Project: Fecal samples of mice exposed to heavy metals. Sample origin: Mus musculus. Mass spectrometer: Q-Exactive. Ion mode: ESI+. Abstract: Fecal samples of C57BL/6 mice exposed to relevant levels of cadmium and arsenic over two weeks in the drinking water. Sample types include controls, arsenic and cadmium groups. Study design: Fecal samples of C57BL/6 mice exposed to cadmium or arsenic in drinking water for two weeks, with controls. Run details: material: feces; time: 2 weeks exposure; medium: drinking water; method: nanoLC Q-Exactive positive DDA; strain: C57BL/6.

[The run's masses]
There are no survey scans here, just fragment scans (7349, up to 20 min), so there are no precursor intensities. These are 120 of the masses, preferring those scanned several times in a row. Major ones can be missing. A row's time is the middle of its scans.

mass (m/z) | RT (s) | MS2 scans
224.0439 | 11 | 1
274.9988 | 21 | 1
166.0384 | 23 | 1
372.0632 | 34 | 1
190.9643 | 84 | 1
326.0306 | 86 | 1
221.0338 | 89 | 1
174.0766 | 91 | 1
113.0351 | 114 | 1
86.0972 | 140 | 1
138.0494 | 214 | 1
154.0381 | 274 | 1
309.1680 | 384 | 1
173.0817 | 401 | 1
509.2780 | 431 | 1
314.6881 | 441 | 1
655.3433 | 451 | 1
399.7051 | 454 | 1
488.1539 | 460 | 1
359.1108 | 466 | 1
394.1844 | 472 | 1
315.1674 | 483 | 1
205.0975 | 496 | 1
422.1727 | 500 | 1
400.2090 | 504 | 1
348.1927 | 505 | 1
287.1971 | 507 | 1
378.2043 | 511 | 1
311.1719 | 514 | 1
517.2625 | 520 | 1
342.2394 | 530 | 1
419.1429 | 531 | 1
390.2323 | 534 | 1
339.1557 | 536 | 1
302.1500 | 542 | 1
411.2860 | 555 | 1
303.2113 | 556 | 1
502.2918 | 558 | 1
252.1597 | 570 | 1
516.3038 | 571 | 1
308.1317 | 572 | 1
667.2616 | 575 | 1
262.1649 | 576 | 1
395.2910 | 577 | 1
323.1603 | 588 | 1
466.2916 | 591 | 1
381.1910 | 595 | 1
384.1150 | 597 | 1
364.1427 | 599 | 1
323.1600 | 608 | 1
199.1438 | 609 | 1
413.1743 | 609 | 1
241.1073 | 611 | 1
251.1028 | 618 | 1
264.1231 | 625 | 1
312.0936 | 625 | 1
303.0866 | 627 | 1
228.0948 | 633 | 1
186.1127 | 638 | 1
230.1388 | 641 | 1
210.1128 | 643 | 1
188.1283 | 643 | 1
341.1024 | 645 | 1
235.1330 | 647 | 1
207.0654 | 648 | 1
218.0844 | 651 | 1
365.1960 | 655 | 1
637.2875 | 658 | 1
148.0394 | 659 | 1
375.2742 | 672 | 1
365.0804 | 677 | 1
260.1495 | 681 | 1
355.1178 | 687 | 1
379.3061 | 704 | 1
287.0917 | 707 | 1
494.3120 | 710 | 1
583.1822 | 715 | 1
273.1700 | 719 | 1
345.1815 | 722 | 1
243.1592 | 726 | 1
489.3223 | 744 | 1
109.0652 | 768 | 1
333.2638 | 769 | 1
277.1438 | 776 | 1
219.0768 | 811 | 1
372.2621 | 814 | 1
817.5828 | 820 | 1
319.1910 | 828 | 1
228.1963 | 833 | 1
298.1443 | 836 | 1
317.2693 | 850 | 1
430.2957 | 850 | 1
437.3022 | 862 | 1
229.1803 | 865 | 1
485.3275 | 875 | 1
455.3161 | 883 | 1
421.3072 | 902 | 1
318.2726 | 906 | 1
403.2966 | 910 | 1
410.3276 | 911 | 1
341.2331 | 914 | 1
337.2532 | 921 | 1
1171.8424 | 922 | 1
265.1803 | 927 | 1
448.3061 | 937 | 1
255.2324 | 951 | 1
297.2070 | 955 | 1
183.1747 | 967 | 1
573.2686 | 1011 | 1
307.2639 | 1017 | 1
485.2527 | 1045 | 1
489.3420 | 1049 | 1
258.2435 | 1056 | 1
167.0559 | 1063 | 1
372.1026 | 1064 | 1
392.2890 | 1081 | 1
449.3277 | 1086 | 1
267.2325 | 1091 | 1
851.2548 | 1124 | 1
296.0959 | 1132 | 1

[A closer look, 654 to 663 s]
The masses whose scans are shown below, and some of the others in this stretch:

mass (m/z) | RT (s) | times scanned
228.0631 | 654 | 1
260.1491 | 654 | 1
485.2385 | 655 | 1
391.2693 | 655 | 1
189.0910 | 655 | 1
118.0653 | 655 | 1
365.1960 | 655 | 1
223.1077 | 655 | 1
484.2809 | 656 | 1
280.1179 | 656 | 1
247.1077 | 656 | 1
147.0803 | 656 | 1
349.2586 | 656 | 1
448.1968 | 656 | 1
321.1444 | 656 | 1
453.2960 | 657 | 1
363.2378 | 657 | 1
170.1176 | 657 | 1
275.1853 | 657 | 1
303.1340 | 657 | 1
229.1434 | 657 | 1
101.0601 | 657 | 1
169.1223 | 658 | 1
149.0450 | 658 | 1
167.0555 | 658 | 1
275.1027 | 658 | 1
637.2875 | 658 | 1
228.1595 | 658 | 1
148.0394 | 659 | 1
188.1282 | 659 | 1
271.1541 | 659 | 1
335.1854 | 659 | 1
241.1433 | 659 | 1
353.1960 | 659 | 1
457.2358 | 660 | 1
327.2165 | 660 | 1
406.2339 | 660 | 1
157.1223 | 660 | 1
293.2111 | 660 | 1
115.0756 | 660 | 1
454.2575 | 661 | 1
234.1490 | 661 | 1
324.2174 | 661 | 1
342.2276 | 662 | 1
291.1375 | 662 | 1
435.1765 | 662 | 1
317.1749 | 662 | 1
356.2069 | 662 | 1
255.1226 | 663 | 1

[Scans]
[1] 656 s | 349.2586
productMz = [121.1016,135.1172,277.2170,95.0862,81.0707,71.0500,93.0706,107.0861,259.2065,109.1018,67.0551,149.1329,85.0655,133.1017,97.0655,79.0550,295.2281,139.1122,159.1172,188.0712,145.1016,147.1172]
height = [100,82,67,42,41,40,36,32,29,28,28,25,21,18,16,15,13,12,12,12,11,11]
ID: Likely formula C18H36O6 ([M+H]+, ion C18H37O6+).
Possible structures for C18H36O6 [M+H]+ (probability): 9,10,12,13-Tetrahydroxyoctadecanoic acid, CCCCCC(O)C(O)CC(O)C(O)CCCCCCCC(=O)O: 0.19; O=C(O)CCCCCCCC(O)CCC(O)C(O)CCCCCO (in silico): 0.05; none of these: 0.76
Assigned peaks: 295.2281: C18H31O3+ (loss of 3 H2O); 277.2170: C18H29O2+; 259.2065: C18H27O+; 159.1172: C12H15+; 149.1329: C11H17+; 147.1172: C11H15+; 145.1016: C11H13+; 139.1122: C9H15O+; 135.1172: C10H15+; 133.1017: C10H13+; 121.1016: C9H13+; 109.1018: C8H13+; 107.0861: C8H11+; 97.0655: C6H9O+; 95.0862: C7H11+; 93.0706: C7H9+; 85.0655: C5H9O+; 81.0707: C6H9+; 79.0550: C6H7+; 71.0500: C4H7O+; 67.0551: C5H7+

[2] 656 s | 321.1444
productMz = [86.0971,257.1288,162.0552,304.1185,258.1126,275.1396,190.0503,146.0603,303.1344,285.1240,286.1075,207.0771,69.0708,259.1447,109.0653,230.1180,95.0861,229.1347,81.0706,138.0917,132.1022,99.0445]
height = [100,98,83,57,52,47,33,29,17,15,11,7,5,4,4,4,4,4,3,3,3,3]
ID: Ion formula probably C16H21N2O5+. This ion alone may not settle the call.
Assigned peaks: 304.1185: C16H18NO5+ (loss of NH3); 303.1344: C16H19N2O4+ (loss of H2O); 286.1075: C16H16NO4+ (loss of H2O + NH3); 285.1240: C16H17N2O3+ (loss of 2 H2O); 275.1396: C15H19N2O3+ (loss of CH2O2); 259.1447: C15H19N2O2+ (loss of CH2O3); 258.1126: C15H16NO3+ (loss of CH5NO2); 257.1288: C15H17N2O2+ (loss of CH2O2 + H2O); 207.0771: C10H11N2O3+; 190.0503: C10H8NO3+; 162.0552: C9H8NO2+; 146.0603: C9H8NO+; 86.0971: C5H12N+; 69.0708: C5H9+

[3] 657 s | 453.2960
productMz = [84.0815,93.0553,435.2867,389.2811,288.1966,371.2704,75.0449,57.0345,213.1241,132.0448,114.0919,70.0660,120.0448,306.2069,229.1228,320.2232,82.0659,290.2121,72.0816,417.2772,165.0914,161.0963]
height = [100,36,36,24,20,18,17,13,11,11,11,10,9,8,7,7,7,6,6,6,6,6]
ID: Likely formula C24H40N2O6 ([M+H]+, ion C24H41N2O6+).
Assigned peaks: 435.2867: C24H39N2O5+ (loss of H2O); 417.2772: C24H37N2O4+ (loss of 2 H2O); 389.2811: C23H37N2O3+ (loss of CH2O2 + H2O); 371.2704: C23H35N2O2+; 320.2232: C19H30NO3+; 306.2069: C18H28NO3+; 290.2121: C18H28NO2+; 288.1966: C18H26NO2+; 229.1228: C15H17O2+; 213.1241: C10H17N2O3+; 165.0914: C10H13O2+; 161.0963: C11H13O+; 132.0448: C8H6NO+; 120.0448: C7H6NO+; 114.0919: C6H12NO+; 93.0553: C3H9O3+; 84.0815: C5H10N+; 82.0659: C5H8N+; 75.0449: C3H7O2+; 72.0816: C4H10N+; 70.0660: C4H8N+; 57.0345: C3H5O+

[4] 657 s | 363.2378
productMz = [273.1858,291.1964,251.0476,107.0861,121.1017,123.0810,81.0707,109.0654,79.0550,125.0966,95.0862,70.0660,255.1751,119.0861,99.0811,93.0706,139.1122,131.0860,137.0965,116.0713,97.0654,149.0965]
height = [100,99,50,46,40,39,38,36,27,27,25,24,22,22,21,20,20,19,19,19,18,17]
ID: Fragments with one fitting formula: 131.0860 C10H11+, 121.1017 C9H13+, 119.0861 C9H11+, 116.0713 C5H10NO2+, 109.0654 C7H9O+, 107.0861 C8H11+, 99.0811 C6H11O+, 97.0654 C6H9O+, 95.0862 C7H11+, 93.0706 C7H9+, 81.0707 C6H9+, 79.0550 C6H7+, 70.0660 C4H8N+. Possible markers: 70.0660 (proline immonium).

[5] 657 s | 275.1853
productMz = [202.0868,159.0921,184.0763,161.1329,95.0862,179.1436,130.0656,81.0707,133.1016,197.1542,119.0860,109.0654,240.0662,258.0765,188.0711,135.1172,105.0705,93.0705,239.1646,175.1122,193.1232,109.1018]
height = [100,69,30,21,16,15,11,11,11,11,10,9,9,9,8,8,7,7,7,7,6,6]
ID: Fragments with one fitting formula: 159.0921 C10H11N2+, 130.0656 C9H8N+, 119.0860 C9H11+, 109.1018 C8H13+, 105.0705 C8H9+, 95.0862 C7H11+, 93.0705 C7H9+, 81.0707 C6H9+. Possible markers: 159.0921 (tryptophan immonium).

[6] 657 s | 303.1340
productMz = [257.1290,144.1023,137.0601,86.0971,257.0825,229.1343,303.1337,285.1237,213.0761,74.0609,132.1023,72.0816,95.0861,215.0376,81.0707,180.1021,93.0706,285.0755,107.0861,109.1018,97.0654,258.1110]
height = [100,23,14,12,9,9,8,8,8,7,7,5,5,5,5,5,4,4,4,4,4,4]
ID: Ion formula probably C16H19N2O4+.
Assigned peaks: 303.1337: precursor; 285.1237: C16H17N2O3+ (loss of H2O); 257.1290: C15H17N2O2+ (loss of CH2O2); 257.0825: C15H13O4+ (loss of CH6N2); 229.1343: C14H17N2O+ (loss of C2H2O3); 180.1021: C10H14NO2+; 144.1023: C7H14NO2+; 137.0601: C8H9O2+; 132.1023: C6H14NO2+; 109.1018: C8H13+; 107.0861: C8H11+; 97.0654: C6H9O+; 95.0861: C7H11+; 93.0706: C7H9+; 86.0971: C5H12N+; 81.0707: C6H9+; 74.0609: C3H8NO+; 72.0816: C4H10N+

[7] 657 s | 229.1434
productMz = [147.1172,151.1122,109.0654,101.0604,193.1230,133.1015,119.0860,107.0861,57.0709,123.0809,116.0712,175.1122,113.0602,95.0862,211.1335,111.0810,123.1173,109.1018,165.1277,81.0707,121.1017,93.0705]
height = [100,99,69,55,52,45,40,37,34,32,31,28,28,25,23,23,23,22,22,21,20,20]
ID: Precursor loses H2O to 211.1335, 2 H2O to 193.1230, 3 H2O to 175.1122, CH2O2 + H2O to 165.1277. Fragments with one fitting formula: 123.1173 C9H15+, 121.1017 C9H13+, 111.0810 C7H11O+, 109.1018 C8H13+, 109.0654 C7H9O+, 107.0861 C8H11+, 101.0604 C5H9O2+, 95.0862 C7H11+, 93.0705 C7H9+, 81.0707 C6H9+, 57.0709 C4H9+.

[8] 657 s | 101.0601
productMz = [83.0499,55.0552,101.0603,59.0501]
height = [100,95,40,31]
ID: The ion is C5H9O2+.
Assigned peaks: 101.0603: precursor; 83.0499: C5H7O+ (loss of H2O); 59.0501: C3H7O+ (loss of C2H2O); 55.0552: C4H7+ (loss of CH2O2)

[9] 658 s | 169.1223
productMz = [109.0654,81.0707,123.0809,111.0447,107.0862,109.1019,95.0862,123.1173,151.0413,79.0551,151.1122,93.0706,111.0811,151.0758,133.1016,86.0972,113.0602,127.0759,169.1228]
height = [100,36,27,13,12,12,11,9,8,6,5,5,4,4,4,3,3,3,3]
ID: The ion is C10H17O2+.
Assigned peaks: 169.1228: precursor; 151.1122: C10H15O+ (loss of H2O); 123.1173: C9H15+ (loss of CH2O2); 123.0809: C8H11O+ (loss of C2H6O); 111.0811: C7H11O+ (loss of C3H6O); 111.0447: C6H7O2+ (loss of C4H10); 109.1019: C8H13+ (loss of C2H4O2); 109.0654: C7H9O+ (loss of C3H8O); 107.0862: C8H11+ (loss of C2H6O2); 95.0862: C7H11+ (loss of C3H6O2); 93.0706: C7H9+ (loss of C3H8O2); 81.0707: C6H9+ (loss of C4H8O2); 79.0551: C6H7+ (loss of C4H10O2)

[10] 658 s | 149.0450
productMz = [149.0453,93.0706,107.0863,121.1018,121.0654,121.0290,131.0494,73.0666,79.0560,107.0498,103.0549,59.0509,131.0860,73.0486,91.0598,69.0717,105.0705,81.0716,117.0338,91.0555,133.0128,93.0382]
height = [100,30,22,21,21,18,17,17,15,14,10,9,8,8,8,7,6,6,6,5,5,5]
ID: Fragments with one fitting formula: 91.0555 C7H7+. Possible markers: 91.0555 (benzyl or tropylium).

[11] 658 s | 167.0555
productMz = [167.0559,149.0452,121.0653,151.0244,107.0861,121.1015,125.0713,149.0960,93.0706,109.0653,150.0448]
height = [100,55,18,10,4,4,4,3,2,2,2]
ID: Likely siloxane background ion.

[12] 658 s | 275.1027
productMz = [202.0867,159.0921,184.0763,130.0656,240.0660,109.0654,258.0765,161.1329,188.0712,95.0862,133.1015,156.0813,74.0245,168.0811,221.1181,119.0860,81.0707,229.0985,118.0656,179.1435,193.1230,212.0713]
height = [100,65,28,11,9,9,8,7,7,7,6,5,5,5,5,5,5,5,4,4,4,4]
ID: Likely formula C14H14N2O4 ([M+H]+, ion C14H15N2O4+).
Possible structures for C14H14N2O4 [M+H]+ (probability): CC1(C(=O)O)NC(C(=O)O)Cc2c1[nH]c1ccccc21: 0.31; O=C(O)CC1NC(C(=O)O)Cc2c1[nH]c1ccccc21 (in silico): 0.09; 3-(1H-indol-3-yl)-2-(2-oxopropanoylamino)propanoic acid, CC(=O)C(=O)NC(Cc1c[nH]c2ccccc12)C(=O)O (in silico): 0.03; none of these: 0.57
Assigned peaks: 258.0765: C14H12NO4+ (loss of NH3); 240.0660: C14H10NO3+ (loss of H2O + NH3); 229.0985: C13H13N2O2+ (loss of CH2O2); 202.0867: C12H12NO2+ (loss of C2H3NO2); 188.0712: C11H10NO2+ (loss of C3H5NO2); 184.0763: C12H10NO+ (loss of C2H5NO3); 168.0811: C12H10N+; 159.0921: C10H11N2+; 156.0813: C11H10N+; 133.1015: C10H13+; 130.0656: C9H8N+; 119.0860: C9H11+; 118.0656: C8H8N+; 109.0654: C7H9O+; 95.0862: C7H11+; 81.0707: C6H9+; 74.0245: C2H4NO2+

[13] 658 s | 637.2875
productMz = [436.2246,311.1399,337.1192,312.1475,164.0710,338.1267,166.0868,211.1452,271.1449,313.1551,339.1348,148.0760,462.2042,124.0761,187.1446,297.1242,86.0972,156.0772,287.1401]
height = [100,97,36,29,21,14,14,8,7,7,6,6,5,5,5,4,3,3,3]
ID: Likely formula C33H40N4O9 ([M+H]+, ion C33H41N4O9+).
Assigned peaks: 462.2042: C26H28N3O5+; 436.2246: C25H30N3O4+; 339.1348: C19H19N2O4+; 338.1267: C16H20NO7+; 337.1192: C19H17N2O4+; 313.1551: C18H21N2O3+; 312.1475: C18H20N2O3+•; 311.1399: C18H19N2O3+; 297.1242: C17H17N2O3+; 271.1449: C16H19N2O2+; 211.1452: C11H19N2O2+; 187.1446: C9H19N2O2+; 166.0868: C9H12NO2+; 164.0710: C9H10NO2+; 148.0760: C9H10NO+; 124.0761: C7H10NO+

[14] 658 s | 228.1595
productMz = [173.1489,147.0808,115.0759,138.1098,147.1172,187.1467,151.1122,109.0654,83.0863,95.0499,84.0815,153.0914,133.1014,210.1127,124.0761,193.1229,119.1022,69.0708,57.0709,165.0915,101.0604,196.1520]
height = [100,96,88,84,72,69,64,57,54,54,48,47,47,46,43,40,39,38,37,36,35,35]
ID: Ion formula probably C12H22NO3+. This scan alone may not settle the call.
Assigned peaks: 193.1229: C12H17O2+ (loss of H2O + NH3); 165.0915: C10H13O2+; 153.0914: C9H13O2+ (loss of C3H9NO); 151.1122: C10H15O+ (loss of C2H7NO2); 147.1172: C11H15+; 147.0808: C10H11O+; 133.1014: C10H13+; 115.0759: C6H11O2+; 109.0654: C7H9O+; 101.0604: C5H9O2+; 95.0499: C6H7O+; 83.0863: C6H11+; 69.0708: C5H9+; 57.0709: C4H9+

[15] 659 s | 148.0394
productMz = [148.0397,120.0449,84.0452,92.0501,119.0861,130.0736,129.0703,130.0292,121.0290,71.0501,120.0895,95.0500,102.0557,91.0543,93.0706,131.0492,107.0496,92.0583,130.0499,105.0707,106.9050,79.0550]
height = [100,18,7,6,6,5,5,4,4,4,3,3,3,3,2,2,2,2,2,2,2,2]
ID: The ion is C8H6NO2+.

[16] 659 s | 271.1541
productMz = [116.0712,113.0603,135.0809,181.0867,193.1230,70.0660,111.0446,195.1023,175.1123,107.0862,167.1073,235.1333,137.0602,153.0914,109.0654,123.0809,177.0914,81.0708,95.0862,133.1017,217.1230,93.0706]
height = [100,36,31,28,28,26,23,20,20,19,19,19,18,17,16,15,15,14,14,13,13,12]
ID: Precursor loses 2 H2O to 235.1333, 3 H2O to 217.1230. Fragments with one fitting formula: 133.1017 C10H13+, 113.0603 C6H9O2+, 111.0446 C6H7O2+, 109.0654 C7H9O+, 107.0862 C8H11+, 95.0862 C7H11+, 93.0706 C7H9+, 81.0708 C6H9+, 70.0660 C4H8N+. Possible markers: 70.0660 (proline immonium).

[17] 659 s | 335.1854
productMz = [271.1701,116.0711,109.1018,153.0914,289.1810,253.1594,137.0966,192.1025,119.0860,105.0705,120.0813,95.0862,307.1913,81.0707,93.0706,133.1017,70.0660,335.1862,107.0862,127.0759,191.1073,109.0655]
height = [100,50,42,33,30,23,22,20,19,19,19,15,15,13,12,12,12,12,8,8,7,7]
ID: Precursor loses CO to 307.1913, CH2O2 to 289.1810, CH2O2 + H2O to 271.1701. Fragments with one fitting formula: 133.1017 C10H13+, 120.0813 C8H10N+, 119.0860 C9H11+, 116.0711 C5H10NO2+, 109.1018 C8H13+, 109.0655 C7H9O+, 107.0862 C8H11+, 105.0705 C8H9+, 95.0862 C7H11+, 93.0706 C7H9+, 81.0707 C6H9+, 70.0660 C4H8N+. Possible markers: 120.0813 (phenylalanine immonium).

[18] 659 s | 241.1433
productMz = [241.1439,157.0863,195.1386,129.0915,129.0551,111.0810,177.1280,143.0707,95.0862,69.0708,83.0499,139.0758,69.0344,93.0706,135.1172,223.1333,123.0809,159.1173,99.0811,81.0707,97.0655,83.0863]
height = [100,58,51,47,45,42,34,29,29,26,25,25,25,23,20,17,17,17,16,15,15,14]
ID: Likely formula C13H20O4 ([M+H]+, ion C13H21O4+).
Assigned peaks: 241.1439: precursor; 223.1333: C13H19O3+ (loss of H2O); 195.1386: C12H19O2+ (loss of CH2O2); 177.1280: C12H17O+ (loss of CH2O2 + H2O); 159.1173: C12H15+; 157.0863: C8H13O3+ (loss of C5H8O); 143.0707: C7H11O3+ (loss of C6H10O); 139.0758: C8H11O2+; 135.1172: C10H15+; 129.0915: C7H13O2+; 129.0551: C6H9O3+; 123.0809: C8H11O+; 111.0810: C7H11O+; 99.0811: C6H11O+; 97.0655: C6H9O+; 95.0862: C7H11+; 93.0706: C7H9+; 83.0863: C6H11+; 83.0499: C5H7O+; 81.0707: C6H9+; 69.0708: C5H9+; 69.0344: C4H5O+

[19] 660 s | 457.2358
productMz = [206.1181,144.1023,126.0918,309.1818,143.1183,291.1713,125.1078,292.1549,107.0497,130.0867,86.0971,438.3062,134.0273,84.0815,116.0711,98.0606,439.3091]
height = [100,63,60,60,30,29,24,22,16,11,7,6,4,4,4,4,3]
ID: Ion formula probably C25H33N2O6+.
Possible structures for C25H32N2O6 [M+H]+ (probability): O=C(O)CCCN(CCCNC(=O)CCc1ccc(O)cc1)C(=O)CCc1ccc(O)cc1 (in silico): 0.12; none of these: 0.88
Assigned peaks: 309.1818: C16H25N2O4+; 292.1549: C16H22NO4+; 291.1713: C16H23N2O3+; 206.1181: C12H16NO2+; 144.1023: C7H14NO2+; 143.1183: C7H15N2O+; 130.0867: C6H12NO2+; 126.0918: C7H12NO+; 125.1078: C7H13N2+; 107.0497: C7H7O+; 86.0971: C5H12N+

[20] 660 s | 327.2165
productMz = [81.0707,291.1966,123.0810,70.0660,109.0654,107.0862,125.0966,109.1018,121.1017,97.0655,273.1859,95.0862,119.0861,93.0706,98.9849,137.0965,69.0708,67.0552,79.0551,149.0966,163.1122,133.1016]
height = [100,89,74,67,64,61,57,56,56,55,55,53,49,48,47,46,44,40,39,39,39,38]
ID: Precursor loses 2 H2O to 291.1966, 3 H2O to 273.1859. Fragments with one fitting formula: 133.1016 C10H13+, 121.1017 C9H13+, 119.0861 C9H11+, 109.1018 C8H13+, 109.0654 C7H9O+, 107.0862 C8H11+, 97.0655 C6H9O+, 95.0862 C7H11+, 93.0706 C7H9+, 81.0707 C6H9+, 79.0551 C6H7+, 70.0660 C4H8N+, 69.0708 C5H9+, 67.0552 C5H7+. Possible markers: 70.0660 (proline immonium).

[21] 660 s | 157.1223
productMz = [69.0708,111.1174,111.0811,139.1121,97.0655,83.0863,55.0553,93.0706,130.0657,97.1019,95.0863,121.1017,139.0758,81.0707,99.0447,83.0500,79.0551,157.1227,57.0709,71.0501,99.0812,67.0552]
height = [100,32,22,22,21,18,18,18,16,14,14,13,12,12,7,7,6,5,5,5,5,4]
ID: Likely formula C9H16O2 ([M+H]+, ion C9H17O2+).
Possible structures for C9H16O2 [M+H]+ (probability): Delta-nonalactone, CCCCC1CCCC(=O)O1: 0.05; 5-butan-2-yl-3-methyloxolan-2-one, CCC(C)C1CC(C)C(=O)O1: 0.04; 3-methyl-6-propyloxan-2-one, CCCC1CCC(C)C(=O)O1: 0.04; 7-ethyl-3-methyloxepan-2-one, CCC1CCCC(C)C(=O)O1: 0.04; none of these: 0.83
Assigned peaks: 157.1227: precursor; 139.1121: C9H15O+ (loss of H2O); 121.1017: C9H13+ (loss of 2 H2O); 111.1174: C8H15+ (loss of CH2O2); 111.0811: C7H11O+ (loss of C2H6O); 99.0812: C6H11O+ (loss of C3H6O); 99.0447: C5H7O2+ (loss of C4H10); 97.1019: C7H13+ (loss of C2H4O2); 97.0655: C6H9O+ (loss of C3H8O); 95.0863: C7H11+ (loss of C2H6O2); 93.0706: C7H9+; 83.0863: C6H11+ (loss of C3H6O2); 83.0500: C5H7O+ (loss of C4H10O); 81.0707: C6H9+ (loss of C3H8O2); 79.0551: C6H7+; 71.0501: C4H7O+ (loss of C5H10O); 69.0708: C5H9+ (loss of C4H8O2); 67.0552: C5H7+ (loss of C4H10O2); 57.0709: C4H9+; 55.0553: C4H7+

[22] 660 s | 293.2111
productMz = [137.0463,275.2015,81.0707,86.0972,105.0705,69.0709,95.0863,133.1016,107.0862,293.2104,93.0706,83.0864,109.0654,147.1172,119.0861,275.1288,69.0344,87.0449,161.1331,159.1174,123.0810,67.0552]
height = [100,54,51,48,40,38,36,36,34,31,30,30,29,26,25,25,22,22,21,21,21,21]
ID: Precursor loses H2O to 275.2015. Fragments with one fitting formula: 161.1331 C12H17+, 159.1174 C12H15+, 147.1172 C11H15+, 133.1016 C10H13+, 119.0861 C9H11+, 109.0654 C7H9O+, 107.0862 C8H11+, 105.0705 C8H9+, 95.0863 C7H11+, 93.0706 C7H9+, 87.0449 C4H7O2+, 86.0972 C5H12N+, 83.0864 C6H11+, 81.0707 C6H9+, 69.0709 C5H9+, 69.0344 C4H5O+, 67.0552 C5H7+. Possible markers: 86.0972 (leucine or isoleucine immonium).

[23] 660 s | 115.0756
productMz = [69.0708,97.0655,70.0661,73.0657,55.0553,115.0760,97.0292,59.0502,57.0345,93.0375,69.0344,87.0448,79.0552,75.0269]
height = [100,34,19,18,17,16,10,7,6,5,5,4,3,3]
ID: Level 4: C6H11O2+.
Assigned peaks: 115.0760: precursor; 97.0655: C6H9O+ (loss of H2O); 73.0657: C4H9O+ (loss of C2H2O); 69.0708: C5H9+ (loss of CH2O2); 69.0344: C4H5O+ (loss of C2H6O); 59.0502: C3H7O+ (loss of C3H4O); 57.0345: C3H5O+ (loss of C3H6O); 55.0553: C4H7+ (loss of C2H4O2)

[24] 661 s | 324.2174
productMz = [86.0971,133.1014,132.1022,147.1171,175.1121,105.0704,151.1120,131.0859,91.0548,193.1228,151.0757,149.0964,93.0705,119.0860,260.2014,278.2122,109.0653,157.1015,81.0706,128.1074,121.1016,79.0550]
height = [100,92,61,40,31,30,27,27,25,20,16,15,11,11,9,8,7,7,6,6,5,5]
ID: Level 3: C18H29NO4 | [M+H]+ | JA-L-Ile or isomer | O=C1CCC(CC(=O)NC(C(=O)O)C(C)CC)C1CC=CCC.
Assigned peaks: 278.2122: C17H28NO2+ (loss of CH2O2); 260.2014: C17H26NO+ (loss of CH2O2 + H2O); 193.1228: C12H17O2+; 175.1121: C12H15O+; 151.1120: C10H15O+; 149.0964: C10H13O+; 147.1171: C11H15+; 133.1014: C10H13+; 132.1022: C6H14NO2+; 131.0859: C10H11+; 128.1074: C7H14NO+; 121.1016: C9H13+; 119.0860: C9H11+; 109.0653: C7H9O+; 105.0704: C8H9+; 93.0705: C7H9+; 91.0548: C7H7+; 86.0971: C5H12N+; 81.0706: C6H9+; 79.0550: C6H7+

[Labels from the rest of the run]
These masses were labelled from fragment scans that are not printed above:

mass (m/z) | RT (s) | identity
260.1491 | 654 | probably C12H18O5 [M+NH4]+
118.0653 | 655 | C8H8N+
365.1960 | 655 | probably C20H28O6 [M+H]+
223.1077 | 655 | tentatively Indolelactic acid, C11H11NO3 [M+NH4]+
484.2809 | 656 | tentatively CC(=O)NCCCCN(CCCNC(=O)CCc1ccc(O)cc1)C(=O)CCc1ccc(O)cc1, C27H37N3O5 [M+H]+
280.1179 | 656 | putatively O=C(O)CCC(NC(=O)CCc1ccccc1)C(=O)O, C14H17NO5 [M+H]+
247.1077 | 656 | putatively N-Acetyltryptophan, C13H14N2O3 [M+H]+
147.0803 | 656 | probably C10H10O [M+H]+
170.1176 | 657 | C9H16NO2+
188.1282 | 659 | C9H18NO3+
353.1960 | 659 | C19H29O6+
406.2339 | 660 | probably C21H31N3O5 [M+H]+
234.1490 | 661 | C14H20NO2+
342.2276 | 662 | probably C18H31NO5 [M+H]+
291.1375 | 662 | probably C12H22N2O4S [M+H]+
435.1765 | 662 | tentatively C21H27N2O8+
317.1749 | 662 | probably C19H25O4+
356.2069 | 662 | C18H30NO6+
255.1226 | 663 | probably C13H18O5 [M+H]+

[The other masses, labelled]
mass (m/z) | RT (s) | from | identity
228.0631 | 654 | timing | probably [M+Na]+ of the molecule that gives 223.1077 (tentatively Indolelactic acid)
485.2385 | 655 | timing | probably [2M+H]+ of the molecule that gives 260.1491 (C12H18O5)
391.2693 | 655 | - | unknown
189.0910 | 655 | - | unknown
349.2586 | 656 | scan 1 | probably C18H36O6 [M+H]+
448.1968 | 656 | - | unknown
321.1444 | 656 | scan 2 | tentatively C16H21N2O5+
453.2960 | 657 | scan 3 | probably C24H40N2O6 [M+H]+
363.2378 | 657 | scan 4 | unknown
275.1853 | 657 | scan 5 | unknown
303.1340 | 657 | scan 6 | tentatively C16H19N2O4+
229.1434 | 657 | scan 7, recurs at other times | unknown (perhaps background, or a peak's tail)
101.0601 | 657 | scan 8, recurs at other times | C5H9O2+ (perhaps background, or a peak's tail)
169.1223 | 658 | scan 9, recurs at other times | C10H17O2+ (perhaps background, or a peak's tail)
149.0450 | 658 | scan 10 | unknown
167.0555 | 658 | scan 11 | probably a siloxane background ion
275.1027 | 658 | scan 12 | probably C14H14N2O4 [M+H]+
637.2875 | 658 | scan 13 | probably C33H40N4O9 [M+H]+
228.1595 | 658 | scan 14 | tentatively C12H22NO3+
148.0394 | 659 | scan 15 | probably C8H6NO2+
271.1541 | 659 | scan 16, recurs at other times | unknown (perhaps background, or a peak's tail)
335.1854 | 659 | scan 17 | unknown
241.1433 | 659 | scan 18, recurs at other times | probably C13H20O4 [M+H]+ (perhaps background, or a peak's tail)
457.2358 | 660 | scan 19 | tentatively C25H33N2O6+
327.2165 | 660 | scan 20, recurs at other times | unknown (perhaps background, or a peak's tail)
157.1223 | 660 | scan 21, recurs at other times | probably C9H16O2 [M+H]+ (perhaps background, or a peak's tail)
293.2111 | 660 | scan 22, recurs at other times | unknown (perhaps background, or a peak's tail)
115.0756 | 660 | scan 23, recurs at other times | C6H11O2+ (perhaps background, or a peak's tail)
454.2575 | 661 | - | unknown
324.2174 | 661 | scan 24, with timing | tentatively JA-L-Ile or an isomer, C18H29NO4 [M+H]+, though it may just be [M+H-H2O]+ of the molecule that gives 342.2276 (C18H31NO5)

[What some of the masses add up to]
- At 654 s, 2 masses probably come from one molecule, C12H18O5: 260.1491 [M+NH4]+ and 485.2385 [2M+H]+.
- At 655 s, 2 masses probably come from one molecule, tentatively Indolelactic acid (C11H11NO3): 223.1077 [M+NH4]+ and 228.0631 [M+Na]+.